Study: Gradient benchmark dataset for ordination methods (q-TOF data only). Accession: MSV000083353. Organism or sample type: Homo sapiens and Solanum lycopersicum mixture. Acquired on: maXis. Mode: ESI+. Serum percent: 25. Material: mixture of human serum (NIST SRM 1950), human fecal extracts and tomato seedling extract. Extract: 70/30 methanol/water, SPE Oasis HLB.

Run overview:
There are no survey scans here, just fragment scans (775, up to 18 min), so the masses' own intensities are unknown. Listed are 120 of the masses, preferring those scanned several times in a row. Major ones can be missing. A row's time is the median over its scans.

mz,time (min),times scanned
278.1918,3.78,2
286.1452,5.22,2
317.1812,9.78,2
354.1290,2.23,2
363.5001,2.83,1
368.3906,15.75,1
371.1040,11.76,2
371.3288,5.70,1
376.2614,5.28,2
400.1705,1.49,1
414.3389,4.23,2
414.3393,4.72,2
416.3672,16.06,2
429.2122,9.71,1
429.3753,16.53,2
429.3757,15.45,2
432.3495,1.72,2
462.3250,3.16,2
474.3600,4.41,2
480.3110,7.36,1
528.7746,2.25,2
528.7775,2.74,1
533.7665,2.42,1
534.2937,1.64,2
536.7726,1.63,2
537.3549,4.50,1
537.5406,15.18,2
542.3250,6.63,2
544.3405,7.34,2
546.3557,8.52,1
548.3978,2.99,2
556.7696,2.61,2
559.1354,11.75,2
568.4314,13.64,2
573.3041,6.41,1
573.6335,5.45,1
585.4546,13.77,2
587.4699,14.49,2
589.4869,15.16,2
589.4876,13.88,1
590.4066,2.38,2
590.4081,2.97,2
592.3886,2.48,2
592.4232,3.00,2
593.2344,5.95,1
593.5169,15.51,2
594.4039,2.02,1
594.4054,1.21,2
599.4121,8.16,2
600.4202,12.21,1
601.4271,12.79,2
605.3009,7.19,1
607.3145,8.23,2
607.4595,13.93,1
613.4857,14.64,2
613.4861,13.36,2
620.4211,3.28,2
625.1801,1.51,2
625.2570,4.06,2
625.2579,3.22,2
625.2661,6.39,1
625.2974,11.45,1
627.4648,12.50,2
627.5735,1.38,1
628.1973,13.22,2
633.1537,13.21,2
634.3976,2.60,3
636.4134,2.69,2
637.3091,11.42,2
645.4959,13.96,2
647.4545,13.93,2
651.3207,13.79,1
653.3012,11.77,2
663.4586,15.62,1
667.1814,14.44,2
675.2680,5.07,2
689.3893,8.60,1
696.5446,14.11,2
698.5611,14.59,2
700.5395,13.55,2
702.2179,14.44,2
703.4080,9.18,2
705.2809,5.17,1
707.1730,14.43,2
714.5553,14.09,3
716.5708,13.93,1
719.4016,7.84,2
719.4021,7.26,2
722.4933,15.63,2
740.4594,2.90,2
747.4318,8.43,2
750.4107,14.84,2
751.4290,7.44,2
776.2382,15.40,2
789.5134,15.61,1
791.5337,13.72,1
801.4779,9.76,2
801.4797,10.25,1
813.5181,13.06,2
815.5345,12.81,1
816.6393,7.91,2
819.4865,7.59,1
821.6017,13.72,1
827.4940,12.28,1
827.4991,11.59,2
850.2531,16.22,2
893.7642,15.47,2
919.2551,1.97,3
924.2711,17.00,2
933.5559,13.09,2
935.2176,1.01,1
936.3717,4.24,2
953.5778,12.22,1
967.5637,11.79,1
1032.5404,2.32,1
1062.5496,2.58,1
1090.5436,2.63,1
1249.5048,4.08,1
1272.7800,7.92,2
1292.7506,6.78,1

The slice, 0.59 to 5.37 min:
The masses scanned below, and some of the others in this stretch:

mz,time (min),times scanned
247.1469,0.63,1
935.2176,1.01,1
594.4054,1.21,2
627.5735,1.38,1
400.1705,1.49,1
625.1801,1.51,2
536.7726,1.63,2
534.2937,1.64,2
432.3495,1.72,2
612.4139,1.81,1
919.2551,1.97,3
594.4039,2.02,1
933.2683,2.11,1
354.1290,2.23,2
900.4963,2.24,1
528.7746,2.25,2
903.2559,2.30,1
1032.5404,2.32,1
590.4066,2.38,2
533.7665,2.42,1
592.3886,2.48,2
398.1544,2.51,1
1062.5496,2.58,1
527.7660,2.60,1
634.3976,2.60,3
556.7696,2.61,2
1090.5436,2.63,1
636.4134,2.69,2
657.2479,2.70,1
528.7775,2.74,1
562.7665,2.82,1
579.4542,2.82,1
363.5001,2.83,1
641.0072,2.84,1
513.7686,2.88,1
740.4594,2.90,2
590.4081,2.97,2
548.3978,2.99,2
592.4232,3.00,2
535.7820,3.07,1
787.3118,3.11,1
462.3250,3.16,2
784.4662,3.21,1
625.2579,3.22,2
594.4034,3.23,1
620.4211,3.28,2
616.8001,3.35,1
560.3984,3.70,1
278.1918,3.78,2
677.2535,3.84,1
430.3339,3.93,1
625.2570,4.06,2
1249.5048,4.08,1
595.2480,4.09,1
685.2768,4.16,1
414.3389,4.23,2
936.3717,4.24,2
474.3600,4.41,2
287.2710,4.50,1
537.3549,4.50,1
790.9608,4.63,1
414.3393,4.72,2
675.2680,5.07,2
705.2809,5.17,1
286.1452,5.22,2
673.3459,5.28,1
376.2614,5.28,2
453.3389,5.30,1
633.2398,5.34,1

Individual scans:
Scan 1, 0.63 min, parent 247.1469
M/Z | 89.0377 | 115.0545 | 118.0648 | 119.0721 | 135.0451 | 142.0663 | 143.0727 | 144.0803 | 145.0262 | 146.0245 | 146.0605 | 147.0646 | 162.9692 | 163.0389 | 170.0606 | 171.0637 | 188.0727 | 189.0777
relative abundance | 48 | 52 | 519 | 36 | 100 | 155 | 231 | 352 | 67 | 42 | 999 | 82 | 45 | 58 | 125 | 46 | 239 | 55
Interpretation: The ion is C14H19N2O2+. Estimated probability 1.00. Likely class: Carboxylic acids and derivatives.
Annotated peaks:
m/z 89.0377 C7H5+
m/z 115.0545 C9H7+
m/z 118.0648 C8H8N+
m/z 135.0451 C8H7O2+
m/z 142.0663 C10H8N+
m/z 143.0727 C10H9N+•
m/z 144.0803 C10H10N+
m/z 146.0605 C9H8NO+
m/z 170.0606 C11H8NO+

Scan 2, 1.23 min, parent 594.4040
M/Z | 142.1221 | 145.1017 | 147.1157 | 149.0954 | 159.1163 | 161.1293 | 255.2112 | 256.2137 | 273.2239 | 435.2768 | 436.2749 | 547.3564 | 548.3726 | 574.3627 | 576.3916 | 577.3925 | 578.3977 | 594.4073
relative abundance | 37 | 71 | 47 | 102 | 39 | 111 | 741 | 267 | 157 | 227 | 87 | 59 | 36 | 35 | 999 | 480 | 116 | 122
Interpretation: C33H56NO8+; most likely C33H55NO8 as [M+H]+. No structure assigned. Estimated probability 0.92. Likely class: Steroids and steroid derivatives.
Ranked candidates for C33H55NO8 [M+H]+:
CC1CNC2(OC3CC4C5CCC6CC(OC7OC(CO)C(O)C(O)C7O)CCC6(C)C5CCC4(C)C3C2C)C(O)C1 (in silico), p=18%
none of these, p=82%
Annotated peaks:
m/z 145.1017 C11H13+
m/z 149.0954 C10H13O+
m/z 255.2112 C19H27+
m/z 435.2768 C25H39O6+
m/z 576.3916 C33H54NO7+ loss of H2O
m/z 594.4073 C33H56NO8+ (precursor)

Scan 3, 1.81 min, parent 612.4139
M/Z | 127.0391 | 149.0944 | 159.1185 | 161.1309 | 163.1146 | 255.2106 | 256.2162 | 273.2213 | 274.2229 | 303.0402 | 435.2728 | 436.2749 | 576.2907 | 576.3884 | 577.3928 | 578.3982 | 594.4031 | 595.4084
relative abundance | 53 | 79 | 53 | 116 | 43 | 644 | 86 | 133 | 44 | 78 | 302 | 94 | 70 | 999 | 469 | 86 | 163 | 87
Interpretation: The ion is C33H58NO9+. This ion alone may not settle the call. Estimated probability 0.94.
Annotated peaks:
m/z 127.0391 C6H7O3+
m/z 255.2106 C19H27+
m/z 273.2213 C19H29O+
m/z 435.2728 C25H39O6+
m/z 576.3884 C33H54NO7+ loss of 2 H2O
m/z 594.4031 C33H56NO8+ loss of H2O

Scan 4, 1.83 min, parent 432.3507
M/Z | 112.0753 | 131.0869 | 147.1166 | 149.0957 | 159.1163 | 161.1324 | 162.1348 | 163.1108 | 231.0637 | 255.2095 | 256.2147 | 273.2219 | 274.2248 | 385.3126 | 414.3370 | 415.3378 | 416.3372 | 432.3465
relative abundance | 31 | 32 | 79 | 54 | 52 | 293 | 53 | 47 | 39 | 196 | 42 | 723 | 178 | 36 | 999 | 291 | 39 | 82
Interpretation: C27H46NO3+; most likely C27H45NO3 as [M+H]+. No structure assigned. Estimated probability 0.99. Likely class: Steroids and steroid derivatives.
Ranked candidates for C27H45NO3 [M+H]+:
CC1CNC2(OC3CC4C5CCC6CC(O)CCC6(C)C5CCC4(C)C3C2C)C(O)C1, p=9%
CC1CNC2C(C)C3C(CC4C5CCC6CC(O)CCC6(C)C5CCC43C)OC2(O)C1, p=4%
CC1CNC2(CC1O)OC1CC3C4CCC5CC(O)CCC5(C)C4CCC3(C)C1C2C, p=4%
none of these, p=83%
Annotated peaks:
m/z 147.1166 C11H15+
m/z 149.0957 C10H13O+
m/z 159.1163 C12H15+
m/z 161.1324 C12H17+
m/z 273.2219 C19H29O+
m/z 414.3370 C27H44NO2+ loss of H2O
m/z 432.3465 C27H46NO3+ (precursor)

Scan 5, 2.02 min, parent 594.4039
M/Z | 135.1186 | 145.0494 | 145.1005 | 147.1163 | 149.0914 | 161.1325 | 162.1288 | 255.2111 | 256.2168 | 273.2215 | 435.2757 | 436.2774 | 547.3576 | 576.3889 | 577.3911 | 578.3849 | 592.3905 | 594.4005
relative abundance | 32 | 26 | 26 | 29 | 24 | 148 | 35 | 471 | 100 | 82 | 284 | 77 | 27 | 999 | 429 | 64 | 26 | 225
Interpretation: C33H56NO8+; most likely C33H55NO8 as [M+H]+. No structure assigned. Estimated probability 0.94. Likely class: Steroids and steroid derivatives.
Ranked candidates for C33H55NO8 [M+H]+:
CC1CNC2(OC3CC4C5CCC6CC(OC7OC(CO)C(O)C(O)C7O)CCC6(C)C5CCC4(C)C3C2C)C(O)C1 (in silico), p=18%
none of these, p=82%
Annotated peaks:
m/z 161.1325 C12H17+
m/z 255.2111 C19H27+
m/z 273.2215 C19H29O+
m/z 435.2757 C25H39O6+
m/z 576.3889 C33H54NO7+ loss of H2O
m/z 594.4005 C33H56NO8+ (precursor)

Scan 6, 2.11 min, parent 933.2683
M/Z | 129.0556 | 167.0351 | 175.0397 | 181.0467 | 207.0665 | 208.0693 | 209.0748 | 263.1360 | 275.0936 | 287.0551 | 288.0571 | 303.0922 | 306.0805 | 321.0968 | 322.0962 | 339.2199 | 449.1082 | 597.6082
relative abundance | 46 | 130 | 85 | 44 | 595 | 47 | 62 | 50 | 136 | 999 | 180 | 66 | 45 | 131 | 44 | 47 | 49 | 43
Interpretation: The ion is C43H49O23+. Estimated probability 0.98. Likely class: Flavonoids.
Annotated peaks:
m/z 129.0556 C6H9O3+
m/z 175.0397 C10H7O3+
m/z 207.0665 C11H11O4+
m/z 287.0551 C15H11O6+
m/z 303.0922 C9H19O11+
m/z 321.0968 C16H17O7+
m/z 449.1082 C21H21O11+

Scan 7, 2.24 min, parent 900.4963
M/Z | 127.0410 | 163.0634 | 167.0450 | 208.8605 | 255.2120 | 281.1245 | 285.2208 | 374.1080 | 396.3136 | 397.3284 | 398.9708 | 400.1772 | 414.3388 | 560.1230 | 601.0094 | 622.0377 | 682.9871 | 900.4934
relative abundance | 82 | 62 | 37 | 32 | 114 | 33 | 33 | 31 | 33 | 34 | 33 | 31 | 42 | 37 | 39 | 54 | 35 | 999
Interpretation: Ion formula probably C45H74NO17+. A better scan would help confirm this. Estimated probability 0.69.
Ranked candidates for C45H73NO17 [M+H]+:
CC1CC(O)C2C(C)C3C(CC4C5CC=C6CC(OC7OC(CO)C(OC8OC(CO)C(O)C(O)C8OC8OC(CO)C(O)C(O)C8O)C(O)C7O)CCC6(C)C5CCC43C)N2C1, p=14%
none of these, p=86%
Annotated peaks:
m/z 127.0410 C9H5N+•
m/z 163.0634 C9H9NO2+•
m/z 255.2120 C19H27+
m/z 281.1245 C11H21O8+
m/z 285.2208 C20H29O+
m/z 374.1080 C15H20NO10+
m/z 396.3136 C23H42NO4+
m/z 400.1772 C22H26NO6+
m/z 414.3388 C27H44NO2+
m/z 560.1230 C22H26NO16+
m/z 900.4934 C45H74NO17+ (precursor)

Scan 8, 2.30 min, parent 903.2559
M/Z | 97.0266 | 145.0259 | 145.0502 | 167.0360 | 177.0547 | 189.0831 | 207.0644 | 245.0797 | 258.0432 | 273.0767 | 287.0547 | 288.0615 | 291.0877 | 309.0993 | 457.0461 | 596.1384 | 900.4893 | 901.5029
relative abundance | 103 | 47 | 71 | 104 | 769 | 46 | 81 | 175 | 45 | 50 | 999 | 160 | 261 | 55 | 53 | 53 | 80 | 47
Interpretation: C42H47O22+; most likely C42H46O22 as [M+H]+. No structure assigned. Estimated probability 0.92. Likely class: Flavonoids.
Ranked candidates for C42H46O22 [M+H]+:
COc1cc(C=CC(=O)OCC2(O)COC(OC3C(Oc4c(-c5ccc(O)cc5)oc5cc(O)cc(O)c5c4=O)OC(COC4OC(C)C(O)C(O)C4O)C(O)C3O)C2O)ccc1O (in silico), p=21%
none of these, p=79%
Annotated peaks:
m/z 145.0502 C6H9O4+
m/z 177.0547 C10H9O3+
m/z 207.0644 C11H11O4+
m/z 273.0767 C15H13O5+
m/z 287.0547 C15H11O6+
m/z 288.0615 C15H12O6+•
m/z 291.0877 C15H15O6+
m/z 457.0461 C14H17O17+

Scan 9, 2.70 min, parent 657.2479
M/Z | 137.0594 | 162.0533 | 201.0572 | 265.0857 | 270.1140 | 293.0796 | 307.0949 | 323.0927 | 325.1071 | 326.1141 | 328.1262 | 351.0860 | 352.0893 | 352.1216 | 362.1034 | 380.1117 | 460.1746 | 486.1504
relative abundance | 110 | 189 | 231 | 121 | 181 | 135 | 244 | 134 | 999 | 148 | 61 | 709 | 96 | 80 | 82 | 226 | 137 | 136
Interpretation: C36H37N2O10+; most likely C36H36N2O10 as [M+H]+. No structure assigned. Estimated probability 0.97.
Ranked candidates for C36H36N2O10 [M+H]+:
COc1cc(C2Oc3c(OC)cc(C=CC(=O)NCC(O)c4ccc(O)cc4)cc3C2C(=O)NCC(O)c2ccc(O)cc2)ccc1O (in silico), p=20%
none of these, p=80%
Annotated peaks:
m/z 137.0594 C8H9O2+
m/z 265.0857 C17H13O3+
m/z 270.1140 C16H16NO3+
m/z 293.0796 C18H13O4+
m/z 323.0927 C19H15O5+
m/z 325.1071 C19H17O5+
m/z 326.1141 C19H18O5+•
m/z 351.0860 C20H15O6+
m/z 362.1034 C21H16NO5+
m/z 380.1117 C21H18NO6+
m/z 460.1746 C27H26NO6+
m/z 486.1504 C25H26O10+•

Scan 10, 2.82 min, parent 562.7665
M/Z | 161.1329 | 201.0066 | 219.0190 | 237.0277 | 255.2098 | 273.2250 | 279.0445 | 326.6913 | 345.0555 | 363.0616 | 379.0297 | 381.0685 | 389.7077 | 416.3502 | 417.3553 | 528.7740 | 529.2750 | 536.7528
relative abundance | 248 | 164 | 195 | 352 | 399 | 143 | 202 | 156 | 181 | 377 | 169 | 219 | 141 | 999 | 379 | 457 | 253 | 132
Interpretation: Losses from the precursor: H2S to 528.7740. Small ions: 161.1329 C12H17+.

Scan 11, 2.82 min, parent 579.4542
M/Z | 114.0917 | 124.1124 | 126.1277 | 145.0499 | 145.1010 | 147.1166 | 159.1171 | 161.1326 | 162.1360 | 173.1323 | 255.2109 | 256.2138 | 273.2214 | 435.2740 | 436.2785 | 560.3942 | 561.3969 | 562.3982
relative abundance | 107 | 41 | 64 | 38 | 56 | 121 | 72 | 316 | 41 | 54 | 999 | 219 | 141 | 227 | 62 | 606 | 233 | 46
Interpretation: Small ions: 173.1323 C13H17+, 161.1326 C12H17+, 159.1171 C12H15+, 147.1166 C11H15+, 145.1010 C11H13+, 126.1277 C8H16N+, 114.0917 C6H12NO+.

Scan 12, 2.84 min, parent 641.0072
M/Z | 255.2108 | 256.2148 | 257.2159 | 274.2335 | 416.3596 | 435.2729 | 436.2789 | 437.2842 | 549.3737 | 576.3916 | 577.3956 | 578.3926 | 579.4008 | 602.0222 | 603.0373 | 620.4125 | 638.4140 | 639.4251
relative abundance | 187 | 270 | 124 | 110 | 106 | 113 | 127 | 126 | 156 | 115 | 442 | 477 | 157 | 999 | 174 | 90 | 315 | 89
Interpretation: Unassigned.

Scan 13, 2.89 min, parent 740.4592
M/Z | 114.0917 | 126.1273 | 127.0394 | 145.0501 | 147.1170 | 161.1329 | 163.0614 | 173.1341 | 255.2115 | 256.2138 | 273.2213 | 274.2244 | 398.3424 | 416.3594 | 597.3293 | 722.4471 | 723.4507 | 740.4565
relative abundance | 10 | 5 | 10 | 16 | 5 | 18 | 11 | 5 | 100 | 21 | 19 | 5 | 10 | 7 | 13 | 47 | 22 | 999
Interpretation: C39H66NO12+; most likely C39H65NO12 as [M+H]+. No structure assigned. Estimated probability 0.92. Likely class: Steroids and steroid derivatives.
Annotated peaks:
m/z 114.0917 C6H12NO+
m/z 126.1273 C8H16N+
m/z 127.0394 C6H7O3+
m/z 145.0501 C6H9O4+
m/z 147.1170 C11H15+
m/z 161.1329 C12H17+
m/z 255.2115 C19H27+
m/z 273.2213 C19H29O+
m/z 398.3424 C27H44NO+
m/z 597.3293 C31H49O11+
m/z 722.4471 C39H64NO11+ loss of H2O
m/z 740.4565 C39H66NO12+ (precursor)

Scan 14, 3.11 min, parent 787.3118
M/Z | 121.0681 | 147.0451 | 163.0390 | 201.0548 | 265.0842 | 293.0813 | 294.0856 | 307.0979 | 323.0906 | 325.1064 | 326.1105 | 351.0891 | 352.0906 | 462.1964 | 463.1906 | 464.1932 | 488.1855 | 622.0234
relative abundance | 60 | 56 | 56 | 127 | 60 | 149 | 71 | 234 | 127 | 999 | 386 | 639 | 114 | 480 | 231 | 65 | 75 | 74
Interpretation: C42H47N2O13+; most likely C42H46N2O13 as [M+H]+. No structure assigned. Estimated probability 0.94. Likely class: 2-arylbenzofuran flavonoids.
Annotated peaks:
m/z 147.0451 C9H7O2+
m/z 163.0390 C9H7O3+
m/z 201.0548 C12H9O3+
m/z 293.0813 C18H13O4+
m/z 323.0906 C19H15O5+
m/z 325.1064 C19H17O5+
m/z 351.0891 C8H19N2O13+
m/z 462.1964 C20H32NO11+
m/z 488.1855 C32H26NO4+

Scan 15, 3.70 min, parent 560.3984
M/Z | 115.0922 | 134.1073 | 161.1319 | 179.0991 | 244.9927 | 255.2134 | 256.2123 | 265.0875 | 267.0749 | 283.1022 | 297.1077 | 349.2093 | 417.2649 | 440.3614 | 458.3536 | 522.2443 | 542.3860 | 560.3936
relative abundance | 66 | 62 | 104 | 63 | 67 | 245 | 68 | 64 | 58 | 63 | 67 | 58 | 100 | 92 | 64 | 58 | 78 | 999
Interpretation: Losses from the precursor: H2O to 542.3860. Small ions: 161.1319 C12H17+.

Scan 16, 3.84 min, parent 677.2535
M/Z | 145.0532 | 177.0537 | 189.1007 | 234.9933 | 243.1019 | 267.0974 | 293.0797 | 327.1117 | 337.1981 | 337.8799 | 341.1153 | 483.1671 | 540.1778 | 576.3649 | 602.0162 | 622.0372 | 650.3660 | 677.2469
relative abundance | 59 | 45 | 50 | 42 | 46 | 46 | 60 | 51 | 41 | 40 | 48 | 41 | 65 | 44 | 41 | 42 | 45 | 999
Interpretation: Ion formula probably C37H38N2NaO9+. This ion alone may not settle the call. Estimated probability 0.81.
Annotated peaks:
m/z 145.0532 C9H7NO+•
m/z 189.1007 C9H14N2NaO+
m/z 243.1019 C15H15O3+
m/z 267.0974 C12H15N2O5+
m/z 540.1778 C33H27NNaO5+
m/z 677.2469 C37H38N2NaO9+ (precursor)

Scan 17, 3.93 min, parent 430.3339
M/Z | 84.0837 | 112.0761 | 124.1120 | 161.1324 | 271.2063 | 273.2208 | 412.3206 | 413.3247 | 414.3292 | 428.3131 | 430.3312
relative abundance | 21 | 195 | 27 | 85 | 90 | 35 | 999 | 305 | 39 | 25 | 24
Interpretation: C27H44NO3+; most likely C27H43NO3 as [M+H]+. No structure assigned. Estimated probability 0.98. Likely class: Steroids and steroid derivatives.
Ranked candidates for C27H43NO3 [M+H]+:
CC1CNC2C(C)C3C(CC4C5CCC6CC(=O)CCC6(C)C5CCC43C)OC2(O)C1 (in silico), p=10%
CC1CNC2C(C)C3CCC4C5CCC6CC(O)CCC6(C)C5CC4(C)C3OC23OC13, p=4%
CC1CNC2(OC3CC4C5CCC6CC(=O)CCC6(C)C5CCC4(C)C3C2C)C(O)C1 (in silico), p=3%
none of these, p=83%
Annotated peaks:
m/z 112.0761 C6H10NO+
m/z 161.1324 C12H17+
m/z 271.2063 C19H27O+
m/z 412.3206 C27H42NO2+ loss of H2O
m/z 430.3312 C27H44NO3+ (precursor)

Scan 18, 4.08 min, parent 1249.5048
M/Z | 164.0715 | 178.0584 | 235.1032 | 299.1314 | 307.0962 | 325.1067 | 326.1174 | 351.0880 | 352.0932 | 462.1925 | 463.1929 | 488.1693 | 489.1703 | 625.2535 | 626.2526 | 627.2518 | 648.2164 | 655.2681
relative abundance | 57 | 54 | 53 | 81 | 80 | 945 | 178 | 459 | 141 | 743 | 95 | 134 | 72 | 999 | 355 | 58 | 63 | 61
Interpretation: Ion formula probably C72H73N4O16+. This ion alone may not settle the call. Estimated probability 0.89.
Annotated peaks:
m/z 164.0715 C9H10NO2+
m/z 235.1032 C7H15N4O5+
m/z 307.0962 C19H15O4+
m/z 325.1067 C19H17O5+
m/z 326.1174 C22H16NO2+

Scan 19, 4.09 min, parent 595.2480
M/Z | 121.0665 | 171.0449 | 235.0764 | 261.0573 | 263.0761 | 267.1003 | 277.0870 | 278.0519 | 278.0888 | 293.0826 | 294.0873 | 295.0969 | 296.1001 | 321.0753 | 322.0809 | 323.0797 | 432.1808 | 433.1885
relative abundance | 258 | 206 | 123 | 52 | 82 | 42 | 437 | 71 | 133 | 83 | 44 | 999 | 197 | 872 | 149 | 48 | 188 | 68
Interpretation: C35H35N2O7+; most likely C35H34N2O7 as [M+H]+. No structure assigned. Estimated probability 0.95. Likely class: 2-arylbenzofuran flavonoids.
Annotated peaks:
m/z 171.0449 C11H7O2+
m/z 235.0764 C16H11O2+
m/z 277.0870 C18H13O3+
m/z 293.0826 C18H13O4+
m/z 295.0969 C18H15O4+
m/z 321.0753 C19H13O5+
m/z 432.1808 C26H26NO5+

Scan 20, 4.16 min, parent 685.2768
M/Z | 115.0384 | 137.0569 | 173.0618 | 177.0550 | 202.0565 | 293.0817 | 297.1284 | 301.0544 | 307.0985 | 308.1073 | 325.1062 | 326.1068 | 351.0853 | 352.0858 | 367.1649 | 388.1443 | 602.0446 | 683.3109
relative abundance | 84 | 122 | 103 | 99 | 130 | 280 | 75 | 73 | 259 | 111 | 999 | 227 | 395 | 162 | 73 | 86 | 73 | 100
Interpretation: Formula only (level 4): C36H39F3N2O8, [M+H]+.
Annotated peaks:
m/z 115.0384 C5H7O3+
m/z 137.0569 C6H8F3+
m/z 202.0565 C4H12NO8+
m/z 301.0544 C10H12F3O7+

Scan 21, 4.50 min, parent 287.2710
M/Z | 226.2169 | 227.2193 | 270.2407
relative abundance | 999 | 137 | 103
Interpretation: C16H35N2O2+; most likely C16H34N2O2 as [M+H]+. No structure assigned. Estimated probability 0.99.
Ranked candidates for C16H34N2O2 [M+H]+:
N-[2-(2-hydroxyethylamino)ethyl]dodecanamide, CCCCCCCCCCCC(=O)NCCNCCO, p=47%
N-(2-aminoethyl)-N-(2-hydroxyethyl)dodecanamide, CCCCCCCCCCCC(=O)N(CCN)CCO, p=5%
none of these, p=48%
Annotated peaks:
m/z 226.2169 C14H28NO+ loss of C2H7NO

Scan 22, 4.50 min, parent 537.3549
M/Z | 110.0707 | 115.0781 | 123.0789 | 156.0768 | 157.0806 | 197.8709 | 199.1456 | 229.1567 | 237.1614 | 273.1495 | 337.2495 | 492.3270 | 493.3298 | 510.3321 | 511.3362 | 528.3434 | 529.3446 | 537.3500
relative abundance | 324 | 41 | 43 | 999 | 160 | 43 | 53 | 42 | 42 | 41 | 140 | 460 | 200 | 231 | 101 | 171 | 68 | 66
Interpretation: Small ions: 156.0768 C6H10N3O2+, 110.0707 C5H8N3+. Often a marker: 110.0707 (histidine immonium); isomers are possible.

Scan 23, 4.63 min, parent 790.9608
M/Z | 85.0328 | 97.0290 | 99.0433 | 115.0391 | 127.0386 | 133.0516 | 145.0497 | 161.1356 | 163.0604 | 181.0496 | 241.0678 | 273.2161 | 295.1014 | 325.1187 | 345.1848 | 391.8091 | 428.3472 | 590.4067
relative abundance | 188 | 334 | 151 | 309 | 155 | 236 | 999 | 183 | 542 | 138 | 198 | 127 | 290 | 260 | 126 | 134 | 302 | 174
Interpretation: Small ions: 115.0391 C5H7O3+, 97.0290 C5H5O2+.

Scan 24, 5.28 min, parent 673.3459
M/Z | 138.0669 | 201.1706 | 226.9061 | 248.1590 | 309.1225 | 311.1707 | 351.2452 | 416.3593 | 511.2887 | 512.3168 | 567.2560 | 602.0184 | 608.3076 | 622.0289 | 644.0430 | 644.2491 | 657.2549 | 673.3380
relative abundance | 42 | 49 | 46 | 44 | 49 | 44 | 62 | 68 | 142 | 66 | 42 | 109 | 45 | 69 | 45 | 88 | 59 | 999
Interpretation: Losses from the precursor: C6H10O5 to 511.2887.

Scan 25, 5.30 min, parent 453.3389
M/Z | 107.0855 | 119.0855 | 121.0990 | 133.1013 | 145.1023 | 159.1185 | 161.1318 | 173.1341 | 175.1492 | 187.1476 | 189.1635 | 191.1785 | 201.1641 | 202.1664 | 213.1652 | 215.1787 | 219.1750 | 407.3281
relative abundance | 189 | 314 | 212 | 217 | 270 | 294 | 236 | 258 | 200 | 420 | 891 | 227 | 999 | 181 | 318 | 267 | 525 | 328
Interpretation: The ion is C30H45O3+. Estimated probability 1.00. Likely class: Prenol lipids.
Annotated peaks:
m/z 107.0855 C8H11+
m/z 119.0855 C9H11+
m/z 133.1013 C10H13+
m/z 145.1023 C11H13+
m/z 161.1318 C12H17+
m/z 175.1492 C13H19+
m/z 187.1476 C14H19+
m/z 189.1635 C14H21+
m/z 201.1641 C15H21+
m/z 213.1652 C16H21+
m/z 215.1787 C16H23+
m/z 219.1750 C15H23O+

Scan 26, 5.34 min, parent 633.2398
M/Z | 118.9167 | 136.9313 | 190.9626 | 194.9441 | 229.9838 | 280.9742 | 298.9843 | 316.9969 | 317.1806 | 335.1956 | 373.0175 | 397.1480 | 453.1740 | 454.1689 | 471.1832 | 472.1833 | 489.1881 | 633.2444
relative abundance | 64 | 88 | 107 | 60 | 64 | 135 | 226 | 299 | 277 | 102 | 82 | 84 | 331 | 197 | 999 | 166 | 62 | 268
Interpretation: Losses from the precursor: C6H10O5 to 471.1832, C6H12O6 to 453.1740.

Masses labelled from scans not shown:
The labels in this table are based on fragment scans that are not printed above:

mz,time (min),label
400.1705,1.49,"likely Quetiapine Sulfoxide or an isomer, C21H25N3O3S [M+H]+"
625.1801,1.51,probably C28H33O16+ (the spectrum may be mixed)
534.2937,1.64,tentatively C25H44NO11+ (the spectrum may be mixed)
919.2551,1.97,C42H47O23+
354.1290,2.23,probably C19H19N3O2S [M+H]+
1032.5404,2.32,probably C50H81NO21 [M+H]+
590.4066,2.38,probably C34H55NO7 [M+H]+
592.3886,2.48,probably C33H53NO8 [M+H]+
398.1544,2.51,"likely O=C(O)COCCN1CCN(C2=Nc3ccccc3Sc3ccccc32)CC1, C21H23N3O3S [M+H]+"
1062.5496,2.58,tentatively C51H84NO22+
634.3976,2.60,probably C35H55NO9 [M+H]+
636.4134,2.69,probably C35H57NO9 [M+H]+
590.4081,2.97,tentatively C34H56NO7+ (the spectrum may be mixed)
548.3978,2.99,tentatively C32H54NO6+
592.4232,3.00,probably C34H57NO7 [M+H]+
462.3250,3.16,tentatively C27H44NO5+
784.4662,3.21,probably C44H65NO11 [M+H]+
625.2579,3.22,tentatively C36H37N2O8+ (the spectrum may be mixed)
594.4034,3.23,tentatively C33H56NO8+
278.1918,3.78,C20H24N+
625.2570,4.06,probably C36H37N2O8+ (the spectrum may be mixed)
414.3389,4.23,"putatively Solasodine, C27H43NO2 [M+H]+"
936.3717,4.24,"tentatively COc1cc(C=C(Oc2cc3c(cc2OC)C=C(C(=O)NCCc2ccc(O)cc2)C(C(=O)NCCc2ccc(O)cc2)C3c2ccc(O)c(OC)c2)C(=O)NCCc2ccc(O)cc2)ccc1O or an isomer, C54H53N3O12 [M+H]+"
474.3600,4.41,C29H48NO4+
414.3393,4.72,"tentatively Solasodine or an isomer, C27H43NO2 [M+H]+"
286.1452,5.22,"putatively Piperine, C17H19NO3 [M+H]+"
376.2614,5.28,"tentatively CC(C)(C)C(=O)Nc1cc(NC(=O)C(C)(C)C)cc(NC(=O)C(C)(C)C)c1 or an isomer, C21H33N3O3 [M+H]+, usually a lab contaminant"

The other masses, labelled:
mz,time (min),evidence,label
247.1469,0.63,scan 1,C14H19N2O2+
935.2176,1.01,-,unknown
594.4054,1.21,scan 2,probably C33H55NO8 [M+H]+
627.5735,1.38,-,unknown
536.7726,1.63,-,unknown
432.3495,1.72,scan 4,probably C27H45NO3 [M+H]+
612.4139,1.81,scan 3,probably C33H58NO9+
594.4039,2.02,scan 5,probably C33H55NO8 [M+H]+
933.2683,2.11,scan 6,C43H49O23+
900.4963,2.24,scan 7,tentatively C45H74NO17+
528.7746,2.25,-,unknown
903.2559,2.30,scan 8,probably C42H46O22 [M+H]+
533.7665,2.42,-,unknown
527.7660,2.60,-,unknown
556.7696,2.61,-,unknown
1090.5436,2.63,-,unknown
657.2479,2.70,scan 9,probably C36H36N2O10 [M+H]+
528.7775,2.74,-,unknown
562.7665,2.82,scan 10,unknown
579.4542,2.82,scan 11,unknown
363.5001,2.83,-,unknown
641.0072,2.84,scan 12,unknown
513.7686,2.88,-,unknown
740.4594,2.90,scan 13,probably C39H65NO12 [M+H]+
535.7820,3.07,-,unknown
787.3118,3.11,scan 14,probably C42H46N2O13 [M+H]+
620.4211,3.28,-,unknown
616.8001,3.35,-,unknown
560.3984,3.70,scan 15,unknown
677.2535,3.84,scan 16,tentatively C37H38N2NaO9+
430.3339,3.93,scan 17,probably C27H43NO3 [M+H]+
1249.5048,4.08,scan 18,tentatively C72H73N4O16+
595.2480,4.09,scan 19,probably C35H34N2O7 [M+H]+
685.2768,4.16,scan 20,probably C36H39F3N2O8 [M+H]+
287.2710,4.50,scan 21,probably C16H34N2O2 [M+H]+
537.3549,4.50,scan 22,unknown
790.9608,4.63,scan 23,unknown
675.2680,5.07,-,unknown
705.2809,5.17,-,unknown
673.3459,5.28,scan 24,unknown
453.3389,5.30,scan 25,C30H45O3+
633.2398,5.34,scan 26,unknown